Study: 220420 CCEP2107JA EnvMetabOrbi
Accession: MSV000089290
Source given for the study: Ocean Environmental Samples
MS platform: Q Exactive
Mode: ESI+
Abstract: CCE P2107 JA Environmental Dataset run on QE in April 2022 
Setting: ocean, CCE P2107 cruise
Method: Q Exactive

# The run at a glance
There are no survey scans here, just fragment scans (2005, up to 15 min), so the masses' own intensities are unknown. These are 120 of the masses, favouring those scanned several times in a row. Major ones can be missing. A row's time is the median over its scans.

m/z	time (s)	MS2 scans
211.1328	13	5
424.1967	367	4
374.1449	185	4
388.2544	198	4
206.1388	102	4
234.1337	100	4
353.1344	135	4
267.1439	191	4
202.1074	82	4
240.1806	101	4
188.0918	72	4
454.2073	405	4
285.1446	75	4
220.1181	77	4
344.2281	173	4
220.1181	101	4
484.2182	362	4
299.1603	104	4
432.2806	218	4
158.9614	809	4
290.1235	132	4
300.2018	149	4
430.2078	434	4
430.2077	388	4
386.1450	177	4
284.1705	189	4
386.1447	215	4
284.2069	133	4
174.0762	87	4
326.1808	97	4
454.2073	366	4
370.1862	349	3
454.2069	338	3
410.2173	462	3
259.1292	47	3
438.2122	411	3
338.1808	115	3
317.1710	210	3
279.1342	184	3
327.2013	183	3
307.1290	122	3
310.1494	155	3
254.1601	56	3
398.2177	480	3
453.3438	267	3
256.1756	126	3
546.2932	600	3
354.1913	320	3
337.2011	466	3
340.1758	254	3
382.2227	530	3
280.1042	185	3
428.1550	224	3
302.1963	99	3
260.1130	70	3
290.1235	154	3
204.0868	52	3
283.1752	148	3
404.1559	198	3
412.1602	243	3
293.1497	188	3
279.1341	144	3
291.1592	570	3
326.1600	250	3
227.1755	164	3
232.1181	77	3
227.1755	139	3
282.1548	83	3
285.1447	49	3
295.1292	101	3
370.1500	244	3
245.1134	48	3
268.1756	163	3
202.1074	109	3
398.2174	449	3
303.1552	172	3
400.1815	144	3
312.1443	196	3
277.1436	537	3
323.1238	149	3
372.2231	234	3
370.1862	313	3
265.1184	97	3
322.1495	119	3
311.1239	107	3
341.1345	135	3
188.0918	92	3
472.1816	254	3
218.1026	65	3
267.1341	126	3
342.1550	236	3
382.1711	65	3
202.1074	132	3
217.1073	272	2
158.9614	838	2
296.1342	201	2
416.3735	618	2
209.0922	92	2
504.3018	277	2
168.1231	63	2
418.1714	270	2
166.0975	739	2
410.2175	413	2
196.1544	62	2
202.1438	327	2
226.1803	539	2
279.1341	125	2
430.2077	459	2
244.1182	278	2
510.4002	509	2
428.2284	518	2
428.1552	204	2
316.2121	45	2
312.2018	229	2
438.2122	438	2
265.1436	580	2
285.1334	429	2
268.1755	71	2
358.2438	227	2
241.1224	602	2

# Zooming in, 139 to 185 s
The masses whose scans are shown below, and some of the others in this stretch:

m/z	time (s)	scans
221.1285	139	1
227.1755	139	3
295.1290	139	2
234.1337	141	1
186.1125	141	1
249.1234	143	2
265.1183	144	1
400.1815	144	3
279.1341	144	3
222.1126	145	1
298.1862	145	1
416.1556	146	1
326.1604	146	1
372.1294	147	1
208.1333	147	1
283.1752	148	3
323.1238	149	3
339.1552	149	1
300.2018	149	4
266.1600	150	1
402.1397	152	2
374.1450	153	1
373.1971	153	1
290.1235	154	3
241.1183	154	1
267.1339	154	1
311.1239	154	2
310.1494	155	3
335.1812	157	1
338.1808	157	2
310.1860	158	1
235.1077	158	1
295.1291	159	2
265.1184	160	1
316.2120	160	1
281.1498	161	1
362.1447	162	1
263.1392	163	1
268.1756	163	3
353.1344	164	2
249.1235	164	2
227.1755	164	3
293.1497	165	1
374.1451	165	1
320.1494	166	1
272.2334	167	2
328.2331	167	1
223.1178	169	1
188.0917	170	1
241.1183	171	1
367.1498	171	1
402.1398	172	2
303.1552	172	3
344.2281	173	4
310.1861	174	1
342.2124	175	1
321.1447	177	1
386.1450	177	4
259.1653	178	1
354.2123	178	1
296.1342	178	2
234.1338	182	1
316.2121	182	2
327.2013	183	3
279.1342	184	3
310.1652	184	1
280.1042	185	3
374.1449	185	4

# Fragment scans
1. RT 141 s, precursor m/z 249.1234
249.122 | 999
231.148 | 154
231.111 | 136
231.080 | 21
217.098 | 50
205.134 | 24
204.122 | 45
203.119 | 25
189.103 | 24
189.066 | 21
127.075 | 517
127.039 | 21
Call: Formula candidates: C13H17N2O3+, score 0.93. The first would be C13H16N2O3 as [M+H]+. Assuming C13H17N2O3+: fragments: 217.098 C12H13N2O2+, 205.134 C12H17N2O+, 203.119 C12H15N2O+, 189.103 C11H13N2O+, 189.066 C10H9N2O2+, 127.075 C7H11O2+, 127.039 C6H7O3+.

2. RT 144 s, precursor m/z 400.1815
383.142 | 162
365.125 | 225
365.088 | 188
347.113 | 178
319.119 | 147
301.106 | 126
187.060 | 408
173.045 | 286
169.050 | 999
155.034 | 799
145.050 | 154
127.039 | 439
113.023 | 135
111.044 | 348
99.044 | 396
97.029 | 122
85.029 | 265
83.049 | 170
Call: Likely formula C15H26O11 ([M+NH4]+, ion C15H30NO11+). Likely class: Organooxygen compounds.
Annotated peaks: m/z 83.049 C5H7O+ | m/z 85.029 C4H5O2+ | m/z 97.029 C5H5O2+ | m/z 99.044 C5H7O2+ | m/z 111.044 C6H7O2+ | m/z 113.023 C5H5O3+ | m/z 127.039 C6H7O3+ | m/z 145.050 C6H9O4+ | m/z 155.034 C7H7O4+ | m/z 169.050 C8H9O4+ | m/z 173.045 C7H9O5+ | m/z 187.060 C8H11O5+

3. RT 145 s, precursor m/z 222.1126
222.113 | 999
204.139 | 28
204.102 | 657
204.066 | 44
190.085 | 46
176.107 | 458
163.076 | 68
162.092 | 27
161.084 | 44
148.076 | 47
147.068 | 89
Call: The ion is C12H16NO3+.
Annotated peaks: m/z 147.068 C9H9NO+• | m/z 148.076 C9H10NO+ loss of C3H6O2 | m/z 162.092 C10H12NO+ loss of C2H4O2 | m/z 163.076 C10H11O2+ loss of C2H5NO | m/z 176.107 C11H14NO+ loss of CH2O2 | m/z 204.102 C12H14NO2+ loss of H2O | m/z 222.113 C12H16NO3+ precursor

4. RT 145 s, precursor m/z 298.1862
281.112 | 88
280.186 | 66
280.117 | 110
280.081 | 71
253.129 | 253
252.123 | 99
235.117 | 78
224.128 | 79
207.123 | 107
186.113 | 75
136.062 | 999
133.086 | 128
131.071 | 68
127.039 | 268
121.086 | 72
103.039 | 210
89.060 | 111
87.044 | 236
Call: Tentative composition C12H28NO7+.
Annotated peaks: m/z 87.044 C4H7O2+ | m/z 89.060 C4H9O2+ | m/z 103.039 C4H7O3+ | m/z 121.086 C5H13O3+ | m/z 127.039 C6H7O3+ | m/z 131.071 C6H11O3+ | m/z 133.086 C6H13O3+ | m/z 186.113 C9H16NO3+ | m/z 207.123 C9H19O5+ loss of C3H9NO2 | m/z 235.117 C10H19O6+ | m/z 253.129 C10H21O7+ loss of C2H7N

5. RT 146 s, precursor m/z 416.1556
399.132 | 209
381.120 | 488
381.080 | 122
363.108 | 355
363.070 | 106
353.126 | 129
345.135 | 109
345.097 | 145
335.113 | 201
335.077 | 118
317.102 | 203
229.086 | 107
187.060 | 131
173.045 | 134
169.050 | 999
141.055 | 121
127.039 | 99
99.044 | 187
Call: Likely formula C18H22O10 ([M+NH4]+, ion C18H26NO10+).
Annotated peaks: m/z 99.044 C5H7O2+ | m/z 127.039 C6H7O3+ | m/z 141.055 C7H9O3+ | m/z 169.050 C8H9O4+ | m/z 173.045 C7H9O5+ | m/z 187.060 C8H11O5+ | m/z 317.102 C17H17O6+ | m/z 335.077 C16H15O8+ | m/z 335.113 C17H19O7+ | m/z 345.097 C18H17O7+ | m/z 363.108 C18H19O8+ loss of 2 H2O + NH3

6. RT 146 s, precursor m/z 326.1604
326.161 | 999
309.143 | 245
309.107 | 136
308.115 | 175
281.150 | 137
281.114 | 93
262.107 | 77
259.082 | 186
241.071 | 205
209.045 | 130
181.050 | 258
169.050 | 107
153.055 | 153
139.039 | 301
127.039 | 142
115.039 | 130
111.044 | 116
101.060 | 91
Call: The ion is C16H24NO6+.
Annotated peaks: m/z 101.060 C5H9O2+ | m/z 111.044 C6H7O2+ | m/z 115.039 C5H7O3+ | m/z 127.039 C6H7O3+ | m/z 139.039 C7H7O3+ | m/z 153.055 C8H9O3+ | m/z 169.050 C8H9O4+ | m/z 181.050 C9H9O4+ | m/z 209.045 C10H9O5+ | m/z 241.071 C11H13O6+ loss of C5H11N | m/z 326.161 C16H24NO6+ precursor

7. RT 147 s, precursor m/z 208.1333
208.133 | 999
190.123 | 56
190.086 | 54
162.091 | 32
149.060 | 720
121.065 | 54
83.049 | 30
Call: The ion is C12H18NO2+.
Annotated peaks: m/z 83.049 C5H7O+ | m/z 121.065 C8H9O+ loss of C4H9NO | m/z 149.060 C9H9O2+ loss of C3H9N | m/z 162.091 C10H12NO+ loss of C2H6O | m/z 190.123 C12H16NO+ loss of H2O | m/z 208.133 C12H18NO2+ precursor

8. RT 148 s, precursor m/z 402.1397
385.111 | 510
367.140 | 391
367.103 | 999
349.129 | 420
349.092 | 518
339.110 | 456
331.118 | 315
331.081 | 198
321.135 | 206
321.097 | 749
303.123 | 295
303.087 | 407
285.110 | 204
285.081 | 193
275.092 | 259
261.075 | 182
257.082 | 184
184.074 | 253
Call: Likely formula C17H20O10 ([M+NH4]+, ion C17H24NO10+).
Annotated peaks: m/z 257.082 C15H13O4+ | m/z 261.075 C14H13O5+ | m/z 275.092 C15H15O5+ | m/z 303.087 C16H15O6+ | m/z 321.097 C16H17O7+ | m/z 331.081 C17H15O7+ | m/z 349.092 C17H17O8+ loss of 2 H2O + NH3 | m/z 367.103 C17H19O9+ loss of H2O + NH3

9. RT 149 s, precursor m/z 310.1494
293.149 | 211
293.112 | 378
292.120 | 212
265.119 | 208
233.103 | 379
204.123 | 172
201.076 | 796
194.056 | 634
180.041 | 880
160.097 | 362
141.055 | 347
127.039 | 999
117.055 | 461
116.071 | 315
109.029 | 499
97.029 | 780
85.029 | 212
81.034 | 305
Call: The ion is C12H24NO8+.
Annotated peaks: m/z 81.034 C5H5O+ | m/z 85.029 C4H5O2+ | m/z 97.029 C5H5O2+ | m/z 109.029 C6H5O2+ | m/z 117.055 C5H9O3+ | m/z 127.039 C6H7O3+ | m/z 141.055 C7H9O3+ | m/z 160.097 C7H14NO3+ | m/z 201.076 C9H13O5+ | m/z 204.123 C9H18NO4+ | m/z 233.103 C10H17O6+ loss of C2H7NO2

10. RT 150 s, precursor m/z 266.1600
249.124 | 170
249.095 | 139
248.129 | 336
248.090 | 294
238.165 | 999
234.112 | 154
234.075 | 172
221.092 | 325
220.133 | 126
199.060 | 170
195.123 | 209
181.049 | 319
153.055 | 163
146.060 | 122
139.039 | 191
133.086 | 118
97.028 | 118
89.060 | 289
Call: Tentative composition C11H24NO6+. The call may need more than this one scan.
Annotated peaks: m/z 89.060 C4H9O2+ | m/z 97.028 C5H5O2+ | m/z 133.086 C6H13O3+ | m/z 139.039 C7H7O3+ | m/z 146.060 C9H8NO+ | m/z 153.055 C8H9O3+ | m/z 195.123 C8H19O5+ loss of C3H5NO | m/z 238.165 C10H24NO5+ loss of CO

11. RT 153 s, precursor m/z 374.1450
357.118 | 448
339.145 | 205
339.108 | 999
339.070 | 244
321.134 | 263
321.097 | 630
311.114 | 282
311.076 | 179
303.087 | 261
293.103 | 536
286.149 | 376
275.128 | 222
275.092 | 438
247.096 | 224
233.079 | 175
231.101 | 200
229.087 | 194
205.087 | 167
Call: Likely formula C16H20O9 ([M+NH4]+, ion C16H24NO9+).
Annotated peaks: m/z 205.087 C12H13O3+ | m/z 229.087 C14H13O3+ | m/z 231.101 C14H15O3+ | m/z 247.096 C14H15O4+ | m/z 275.092 C15H15O5+ | m/z 293.103 C15H17O6+ | m/z 303.087 C16H15O6+ | m/z 311.076 C14H15O8+ | m/z 321.097 C16H17O7+ loss of 2 H2O + NH3 | m/z 339.108 C16H19O8+ loss of H2O + NH3 | m/z 357.118 C16H21O9+ loss of NH3

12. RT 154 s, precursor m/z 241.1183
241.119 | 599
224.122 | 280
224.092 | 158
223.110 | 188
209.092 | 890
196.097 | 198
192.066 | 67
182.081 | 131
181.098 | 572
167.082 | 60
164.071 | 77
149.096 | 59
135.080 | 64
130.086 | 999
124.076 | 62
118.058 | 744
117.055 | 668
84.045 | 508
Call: Likely formula C11H16N2O4 ([M+H]+, ion C11H17N2O4+). Likely class: Carboxylic acids and derivatives.
Annotated peaks: m/z 84.045 C4H6NO+ | m/z 117.055 C5H9O3+ | m/z 124.076 C7H10NO+ | m/z 130.086 C6H12NO2+ | m/z 135.080 C9H11O+ | m/z 149.096 C10H13O+ loss of CH4N2O3 | m/z 164.071 C9H10NO2+ loss of C2H7NO2 | m/z 167.082 C8H11N2O2+ loss of C3H6O2 | m/z 181.098 C9H13N2O2+ loss of C2H4O2 | m/z 182.081 C9H12NO3+ loss of C2H5NO | m/z 192.066 C10H10NO3+ | m/z 196.097 C10H14NO3+ loss of CH3NO | m/z 209.092 C10H13N2O3+ loss of CH4O | m/z 224.092 C11H14NO4+ loss of NH3 | m/z 241.119 C11H17N2O4+ precursor

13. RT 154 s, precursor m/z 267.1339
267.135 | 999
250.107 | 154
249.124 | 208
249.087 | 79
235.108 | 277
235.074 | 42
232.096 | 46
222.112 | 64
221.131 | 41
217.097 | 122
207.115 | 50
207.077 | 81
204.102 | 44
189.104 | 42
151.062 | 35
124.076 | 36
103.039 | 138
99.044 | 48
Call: The ion is C13H19N2O4+.
Annotated peaks: m/z 99.044 C5H7O2+ | m/z 103.039 C4H7O3+ | m/z 124.076 C7H10NO+ | m/z 204.102 C12H14NO2+ loss of CH5NO2 | m/z 207.077 C10H11N2O3+ loss of C3H8O | m/z 217.097 C12H13N2O2+ | m/z 222.112 C12H16NO3+ loss of CH3NO | m/z 232.096 C13H14NO3+ loss of H2O + NH3 | m/z 235.108 C12H15N2O3+ loss of CH4O | m/z 249.124 C13H17N2O3+ loss of H2O | m/z 250.107 C13H16NO4+ loss of NH3 | m/z 267.135 C13H19N2O4+ precursor

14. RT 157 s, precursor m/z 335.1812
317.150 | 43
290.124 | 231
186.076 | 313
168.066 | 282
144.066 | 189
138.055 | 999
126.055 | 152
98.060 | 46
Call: Tentative composition C14H27N2O7+. Likely class: Organooxygen compounds.
Annotated peaks: m/z 98.060 C5H8NO+ | m/z 126.055 C6H8NO2+ | m/z 138.055 C7H8NO2+ | m/z 144.066 C6H10NO3+ | m/z 168.066 C8H10NO3+ | m/z 186.076 C8H12NO4+ | m/z 290.124 C12H20NO7+ loss of C2H7N

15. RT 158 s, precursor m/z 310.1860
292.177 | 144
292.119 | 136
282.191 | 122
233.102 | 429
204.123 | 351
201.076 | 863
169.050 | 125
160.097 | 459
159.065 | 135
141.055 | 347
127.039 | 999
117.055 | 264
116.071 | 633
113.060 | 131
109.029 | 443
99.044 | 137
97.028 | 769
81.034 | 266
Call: Tentative composition C13H28NO7+.
Annotated peaks: m/z 81.034 C5H5O+ | m/z 97.028 C5H5O2+ | m/z 99.044 C5H7O2+ | m/z 109.029 C6H5O2+ | m/z 113.060 C6H9O2+ | m/z 117.055 C5H9O3+ | m/z 127.039 C6H7O3+ | m/z 141.055 C7H9O3+ | m/z 159.065 C7H11O4+ | m/z 160.097 C7H14NO3+ | m/z 169.050 C8H9O4+ | m/z 204.123 C9H18NO4+ | m/z 233.102 C10H17O6+ | m/z 282.191 C12H28NO6+ loss of CO | m/z 292.177 C13H26NO6+ loss of H2O

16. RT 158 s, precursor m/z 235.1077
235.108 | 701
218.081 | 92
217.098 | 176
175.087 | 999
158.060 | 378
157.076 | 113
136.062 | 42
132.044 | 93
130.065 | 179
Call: The ion is C12H15N2O3+.
Annotated peaks: m/z 130.065 C9H8N+ | m/z 132.044 C8H6NO+ | m/z 157.076 C10H9N2+ loss of C2H6O3 | m/z 158.060 C10H8NO+ loss of C2H7NO2 | m/z 175.087 C10H11N2O+ loss of C2H4O2 | m/z 217.098 C12H13N2O2+ loss of H2O | m/z 218.081 C12H12NO3+ loss of NH3 | m/z 235.108 C12H15N2O3+ precursor

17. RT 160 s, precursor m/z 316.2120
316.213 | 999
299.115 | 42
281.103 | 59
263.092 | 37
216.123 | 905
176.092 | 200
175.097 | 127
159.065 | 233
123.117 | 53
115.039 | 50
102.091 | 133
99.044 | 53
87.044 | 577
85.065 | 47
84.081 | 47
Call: Likely formula C16H29NO5 ([M+H]+, ion C16H30NO5+).
Annotated peaks: m/z 84.081 C5H10N+ | m/z 85.065 C5H9O+ | m/z 87.044 C4H7O2+ | m/z 99.044 C5H7O2+ | m/z 102.091 C5H12NO+ | m/z 115.039 C5H7O3+ | m/z 123.117 C9H15+ | m/z 159.065 C7H11O4+ | m/z 175.097 C8H15O4+ | m/z 176.092 C7H14NO4+ | m/z 216.123 C10H18NO4+ | m/z 316.213 C16H30NO5+ precursor
Candidates for C16H29NO5 [M+H]+, with the chance of each: COC(=O)CCC(=O)OCCN1C(C)(C)CC(O)CC1(C)C 0.49 | C=C(CC(=O)OC)OOCCN1C(C)(C)CC(O)CC1(C)C 0.06 | COC(=O)CCC(=O)OCCN1C(C)(C)CCC(O)C1(C)C 0.03 | other 0.42

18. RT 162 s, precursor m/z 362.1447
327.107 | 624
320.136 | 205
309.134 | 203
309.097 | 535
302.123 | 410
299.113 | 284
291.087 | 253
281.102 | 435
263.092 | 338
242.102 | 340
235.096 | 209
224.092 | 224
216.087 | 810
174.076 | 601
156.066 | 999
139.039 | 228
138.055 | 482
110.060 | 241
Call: The ion is C15H24NO9+.
Annotated peaks: m/z 110.060 C6H8NO+ | m/z 138.055 C7H8NO2+ | m/z 139.039 C7H7O3+ | m/z 156.066 C7H10NO3+ | m/z 174.076 C7H12NO4+ | m/z 216.087 C9H14NO5+ | m/z 224.092 C11H14NO4+ | m/z 235.096 C13H15O4+ | m/z 242.102 C11H16NO5+ | m/z 263.092 C14H15O5+ | m/z 281.102 C14H17O6+ | m/z 291.087 C15H15O6+ | m/z 299.113 C14H19O7+ loss of CH5NO2 | m/z 302.123 C13H20NO7+ loss of C2H4O2 | m/z 309.097 C15H17O7+ loss of 2 H2O + NH3 | m/z 327.107 C15H19O8+ loss of H2O + NH3

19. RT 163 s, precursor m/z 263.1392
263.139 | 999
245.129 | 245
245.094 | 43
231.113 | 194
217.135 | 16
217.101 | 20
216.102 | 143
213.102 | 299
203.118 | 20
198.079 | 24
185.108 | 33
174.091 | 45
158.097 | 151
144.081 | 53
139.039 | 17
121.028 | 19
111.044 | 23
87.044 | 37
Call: The ion is C14H19N2O3+.
Annotated peaks: m/z 87.044 C4H7O2+ | m/z 111.044 C6H7O2+ | m/z 121.028 C7H5O2+ | m/z 139.039 C7H7O3+ | m/z 144.081 C10H10N+ | m/z 158.097 C11H12N+ | m/z 174.091 C11H12NO+ loss of C3H7NO2 | m/z 185.108 C12H13N2+ loss of C2H6O3 | m/z 203.118 C12H15N2O+ loss of C2H4O2 | m/z 213.102 C13H13N2O+ | m/z 216.102 C13H14NO2+ loss of CH5NO | m/z 231.113 C13H15N2O2+ loss of CH4O | m/z 245.129 C14H17N2O2+ loss of H2O | m/z 263.139 C14H19N2O3+ precursor

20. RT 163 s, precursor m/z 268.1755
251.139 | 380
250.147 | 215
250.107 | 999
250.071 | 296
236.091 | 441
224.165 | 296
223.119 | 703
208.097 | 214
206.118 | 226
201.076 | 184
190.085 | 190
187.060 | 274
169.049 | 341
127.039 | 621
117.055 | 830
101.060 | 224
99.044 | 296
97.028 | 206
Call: Tentative composition C11H26NO6+. The call may need more than this one scan.

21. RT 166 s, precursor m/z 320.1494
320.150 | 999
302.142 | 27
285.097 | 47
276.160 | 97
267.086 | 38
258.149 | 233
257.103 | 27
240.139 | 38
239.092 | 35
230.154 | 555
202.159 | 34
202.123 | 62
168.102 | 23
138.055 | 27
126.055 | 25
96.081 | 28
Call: Likely formula C17H21NO5 ([M+H]+, ion C17H22NO5+).
Annotated peaks: m/z 96.081 C6H10N+ | m/z 126.055 C6H8NO2+ | m/z 138.055 C7H8NO2+ | m/z 168.102 C9H14NO2+ | m/z 202.123 C13H16NO+ | m/z 202.159 C14H20N+ | m/z 230.154 C15H20NO+ loss of C2H2O4 | m/z 239.092 C12H15O5+ loss of C5H7N | m/z 240.139 C16H18NO+ loss of CH4O4 | m/z 258.149 C16H20NO2+ loss of CH2O3 | m/z 276.160 C16H22NO3+ loss of CO2 | m/z 320.150 C17H22NO5+ precursor

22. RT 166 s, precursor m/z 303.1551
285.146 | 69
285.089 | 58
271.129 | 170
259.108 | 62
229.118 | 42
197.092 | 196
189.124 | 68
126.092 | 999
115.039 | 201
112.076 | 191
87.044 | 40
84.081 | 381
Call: Likely formula C13H22N2O6 ([M+H]+, ion C13H23N2O6+). Likely class: Carboxylic acids and derivatives.
Annotated peaks: m/z 84.081 C5H10N+ | m/z 87.044 C4H7O2+ | m/z 112.076 C6H10NO+ | m/z 115.039 C5H7O3+ | m/z 126.092 C7H12NO+ | m/z 189.124 C8H17N2O3+ | m/z 197.092 C9H13N2O3+ | m/z 229.118 C10H17N2O4+ loss of C3H6O2 | m/z 271.129 C12H19N2O5+ loss of CH4O
Candidates for C13H22N2O6 [M+H]+, with the chance of each: 6-acetamido-2-[(4-methoxy-4-oxobutanoyl)amino]hexanoic acid, COC(=O)CCC(=O)NC(CCCCNC(C)=O)C(=O)O 0.26 | COC(=O)CCC(=O)NCCCCC(NC(C)=O)C(=O)O (in silico) 0.03 | other 0.71

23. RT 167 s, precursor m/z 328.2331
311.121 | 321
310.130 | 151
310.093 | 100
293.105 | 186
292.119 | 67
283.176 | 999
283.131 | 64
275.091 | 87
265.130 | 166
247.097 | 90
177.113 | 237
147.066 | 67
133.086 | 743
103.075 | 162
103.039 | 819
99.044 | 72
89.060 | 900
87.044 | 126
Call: Likely formula C14H30O7 ([M+NH4]+, ion C14H34NO7+). Likely class: Organooxygen compounds.
Annotated peaks: m/z 87.044 C4H7O2+ | m/z 89.060 C4H9O2+ | m/z 99.044 C5H7O2+ | m/z 103.039 C4H7O3+ | m/z 103.075 C5H11O2+ | m/z 133.086 C6H13O3+ | m/z 147.066 C6H11O4+ | m/z 177.113 C8H17O4+ | m/z 283.176 C12H27O7+ loss of C2H7N

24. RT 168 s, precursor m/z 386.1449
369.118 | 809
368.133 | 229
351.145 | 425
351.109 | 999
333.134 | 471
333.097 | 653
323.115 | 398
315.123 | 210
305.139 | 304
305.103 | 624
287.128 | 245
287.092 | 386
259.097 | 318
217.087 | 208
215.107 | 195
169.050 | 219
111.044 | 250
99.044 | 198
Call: The ion is C17H24NO9+.
Annotated peaks: m/z 99.044 C5H7O2+ | m/z 111.044 C6H7O2+ | m/z 169.050 C8H9O4+ | m/z 215.107 C14H15O2+ | m/z 259.097 C15H15O4+ | m/z 287.092 C16H15O5+ | m/z 305.103 C16H17O6+ | m/z 333.097 C17H17O7+ loss of 2 H2O + NH3 | m/z 351.109 C17H19O8+ loss of H2O + NH3 | m/z 369.118 C17H21O9+ loss of NH3

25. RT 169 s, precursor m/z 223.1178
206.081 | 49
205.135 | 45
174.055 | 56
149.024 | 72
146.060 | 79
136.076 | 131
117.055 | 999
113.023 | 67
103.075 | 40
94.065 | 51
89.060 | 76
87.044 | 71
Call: Likely formula C9H18O6 ([M+H]+, ion C9H19O6+). This scan alone may not settle the call.
Annotated peaks: m/z 87.044 C4H7O2+ | m/z 89.060 C4H9O2+ | m/z 103.075 C5H11O2+ | m/z 113.023 C5H5O3+ | m/z 117.055 C5H9O3+

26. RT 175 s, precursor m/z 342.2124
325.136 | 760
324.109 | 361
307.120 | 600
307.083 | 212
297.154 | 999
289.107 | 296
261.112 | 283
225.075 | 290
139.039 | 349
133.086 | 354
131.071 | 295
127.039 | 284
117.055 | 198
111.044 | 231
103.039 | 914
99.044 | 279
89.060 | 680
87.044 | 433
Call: Likely formula C14H28O8 ([M+NH4]+, ion C14H32NO8+).

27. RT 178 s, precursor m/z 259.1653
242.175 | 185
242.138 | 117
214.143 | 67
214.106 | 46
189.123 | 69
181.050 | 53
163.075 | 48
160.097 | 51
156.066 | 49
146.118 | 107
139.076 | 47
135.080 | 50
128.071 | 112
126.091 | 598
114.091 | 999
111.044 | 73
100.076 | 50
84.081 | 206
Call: Likely formula C12H22N2O4 ([M+H]+, ion C12H23N2O4+).
Annotated peaks: m/z 84.081 C5H10N+ | m/z 100.076 C5H10NO+ | m/z 111.044 C6H7O2+ | m/z 114.091 C6H12NO+ | m/z 126.091 C7H12NO+ | m/z 128.071 C6H10NO2+ | m/z 135.080 C9H11O+ | m/z 139.076 C8H11O2+ | m/z 146.118 C7H16NO2+ | m/z 156.066 C7H10NO3+ | m/z 160.097 C7H14NO3+ loss of C5H9NO | m/z 163.075 C10H11O2+ | m/z 189.123 C8H17N2O3+ loss of C4H6O | m/z 242.138 C12H20NO4+ loss of NH3
Candidates for C12H22N2O4 [M+H]+, with the chance of each: 4-(6-acetamidohexanoylamino)butanoic acid, CC(=O)NCCCCCC(=O)NCCCC(=O)O (in silico) 0.05 | 2-[6-(butanoylamino)hexanoylamino]acetic acid, CCCC(=O)NCCCCCC(=O)NCC(=O)O 0.04 | CCCC(=O)NC(CCCCNC(C)=O)C(=O)O (in silico) 0.03 | other 0.88

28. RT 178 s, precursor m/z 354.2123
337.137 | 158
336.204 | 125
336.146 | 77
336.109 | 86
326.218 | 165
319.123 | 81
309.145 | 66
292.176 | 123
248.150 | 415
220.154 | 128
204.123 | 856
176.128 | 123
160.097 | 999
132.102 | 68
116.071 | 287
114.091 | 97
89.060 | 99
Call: The ion is C15H32NO8+.
Annotated peaks: m/z 89.060 C4H9O2+ | m/z 114.091 C6H12NO+ | m/z 116.071 C5H10NO2+ | m/z 132.102 C6H14NO2+ | m/z 160.097 C7H14NO3+ | m/z 176.128 C8H18NO3+ | m/z 204.123 C9H18NO4+ | m/z 220.154 C10H22NO4+ | m/z 248.150 C11H22NO5+ | m/z 292.176 C13H26NO6+ loss of C2H6O2 | m/z 326.218 C14H32NO7+ loss of CO

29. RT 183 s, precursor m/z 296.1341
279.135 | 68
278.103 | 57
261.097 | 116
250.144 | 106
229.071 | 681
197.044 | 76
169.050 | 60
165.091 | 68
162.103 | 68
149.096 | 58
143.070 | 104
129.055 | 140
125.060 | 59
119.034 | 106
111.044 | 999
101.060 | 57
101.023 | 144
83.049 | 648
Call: Likely formula C11H18O8 ([M+NH4]+, ion C11H22NO8+).
Annotated peaks: m/z 83.049 C5H7O+ | m/z 101.023 C4H5O3+ | m/z 101.060 C5H9O2+ | m/z 111.044 C6H7O2+ | m/z 119.034 C4H7O4+ | m/z 125.060 C7H9O2+ | m/z 129.055 C6H9O3+ | m/z 143.070 C7H11O3+ | m/z 149.096 C10H13O+ | m/z 165.091 C10H13O2+ | m/z 169.050 C8H9O4+ | m/z 197.044 C9H9O5+ | m/z 229.071 C10H13O6+ | m/z 261.097 C11H17O7+ loss of H2O + NH3

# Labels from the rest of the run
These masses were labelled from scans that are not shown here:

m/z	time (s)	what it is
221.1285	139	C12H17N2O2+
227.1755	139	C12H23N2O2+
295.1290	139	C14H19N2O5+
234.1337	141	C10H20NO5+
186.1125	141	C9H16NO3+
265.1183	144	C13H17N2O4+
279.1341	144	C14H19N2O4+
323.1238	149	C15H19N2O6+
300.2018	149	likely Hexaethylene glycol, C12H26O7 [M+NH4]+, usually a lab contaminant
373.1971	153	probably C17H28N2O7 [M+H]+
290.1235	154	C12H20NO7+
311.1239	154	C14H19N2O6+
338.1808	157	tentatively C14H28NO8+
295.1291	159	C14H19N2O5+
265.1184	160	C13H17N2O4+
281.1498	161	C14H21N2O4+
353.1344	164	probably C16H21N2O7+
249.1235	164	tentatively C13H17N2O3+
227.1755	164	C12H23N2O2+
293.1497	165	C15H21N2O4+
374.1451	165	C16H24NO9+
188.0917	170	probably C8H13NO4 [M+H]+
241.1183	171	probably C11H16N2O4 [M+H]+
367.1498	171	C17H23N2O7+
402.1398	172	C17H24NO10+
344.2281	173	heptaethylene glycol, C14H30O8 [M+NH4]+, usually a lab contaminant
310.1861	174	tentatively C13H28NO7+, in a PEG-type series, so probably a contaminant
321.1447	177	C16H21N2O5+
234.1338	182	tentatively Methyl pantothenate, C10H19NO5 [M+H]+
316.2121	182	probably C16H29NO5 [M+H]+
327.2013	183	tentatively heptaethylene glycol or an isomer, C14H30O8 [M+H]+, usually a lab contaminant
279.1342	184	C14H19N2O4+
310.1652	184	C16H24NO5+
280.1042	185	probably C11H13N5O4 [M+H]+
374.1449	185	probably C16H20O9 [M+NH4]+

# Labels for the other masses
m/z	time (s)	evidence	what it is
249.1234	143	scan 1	unknown
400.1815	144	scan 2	probably C15H26O11 [M+NH4]+
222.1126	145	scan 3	C12H16NO3+
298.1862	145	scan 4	tentatively C12H28NO7+
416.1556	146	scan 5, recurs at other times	probably C18H22O10 [M+NH4]+ (perhaps background, or a peak's tail)
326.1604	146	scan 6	C16H24NO6+
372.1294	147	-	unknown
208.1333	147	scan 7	C12H18NO2+
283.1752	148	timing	probably [M+H]+ of the molecule that gives 300.2018 (likely Hexaethylene glycol), usually a lab contaminant
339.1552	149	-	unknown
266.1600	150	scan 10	tentatively C11H24NO6+, in a PEG-type series, so probably a contaminant
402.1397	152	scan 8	probably C17H20O10 [M+NH4]+
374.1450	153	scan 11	probably C16H20O9 [M+NH4]+
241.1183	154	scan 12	probably C11H16N2O4 [M+H]+
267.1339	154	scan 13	C13H19N2O4+
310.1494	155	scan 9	C12H24NO8+
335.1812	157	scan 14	tentatively C14H27N2O7+
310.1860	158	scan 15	tentatively C13H28NO7+, in a PEG-type series, so probably a contaminant
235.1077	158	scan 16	C12H15N2O3+
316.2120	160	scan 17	probably C16H29NO5 [M+H]+
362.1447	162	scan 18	C15H24NO9+
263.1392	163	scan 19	C14H19N2O3+
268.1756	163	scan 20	tentatively C11H26NO6+
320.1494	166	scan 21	probably C17H21NO5 [M+H]+
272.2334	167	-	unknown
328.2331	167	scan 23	probably C14H30O7 [M+NH4]+
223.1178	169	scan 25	probably C9H18O6 [M+H]+
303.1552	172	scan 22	probably C13H22N2O6 [M+H]+
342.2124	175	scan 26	probably C14H28O8 [M+NH4]+
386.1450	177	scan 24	C17H24NO9+
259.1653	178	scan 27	probably C12H22N2O4 [M+H]+
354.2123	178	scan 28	C15H32NO8+, in a PEG-type series, so probably a contaminant
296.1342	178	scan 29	probably C11H18O8 [M+NH4]+

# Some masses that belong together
- At 149 s, 2 masses probably come from one molecule, likely Hexaethylene glycol (C12H26O7), usually a lab contaminant: 300.2018 [M+NH4]+ and 283.1752 [M+H]+.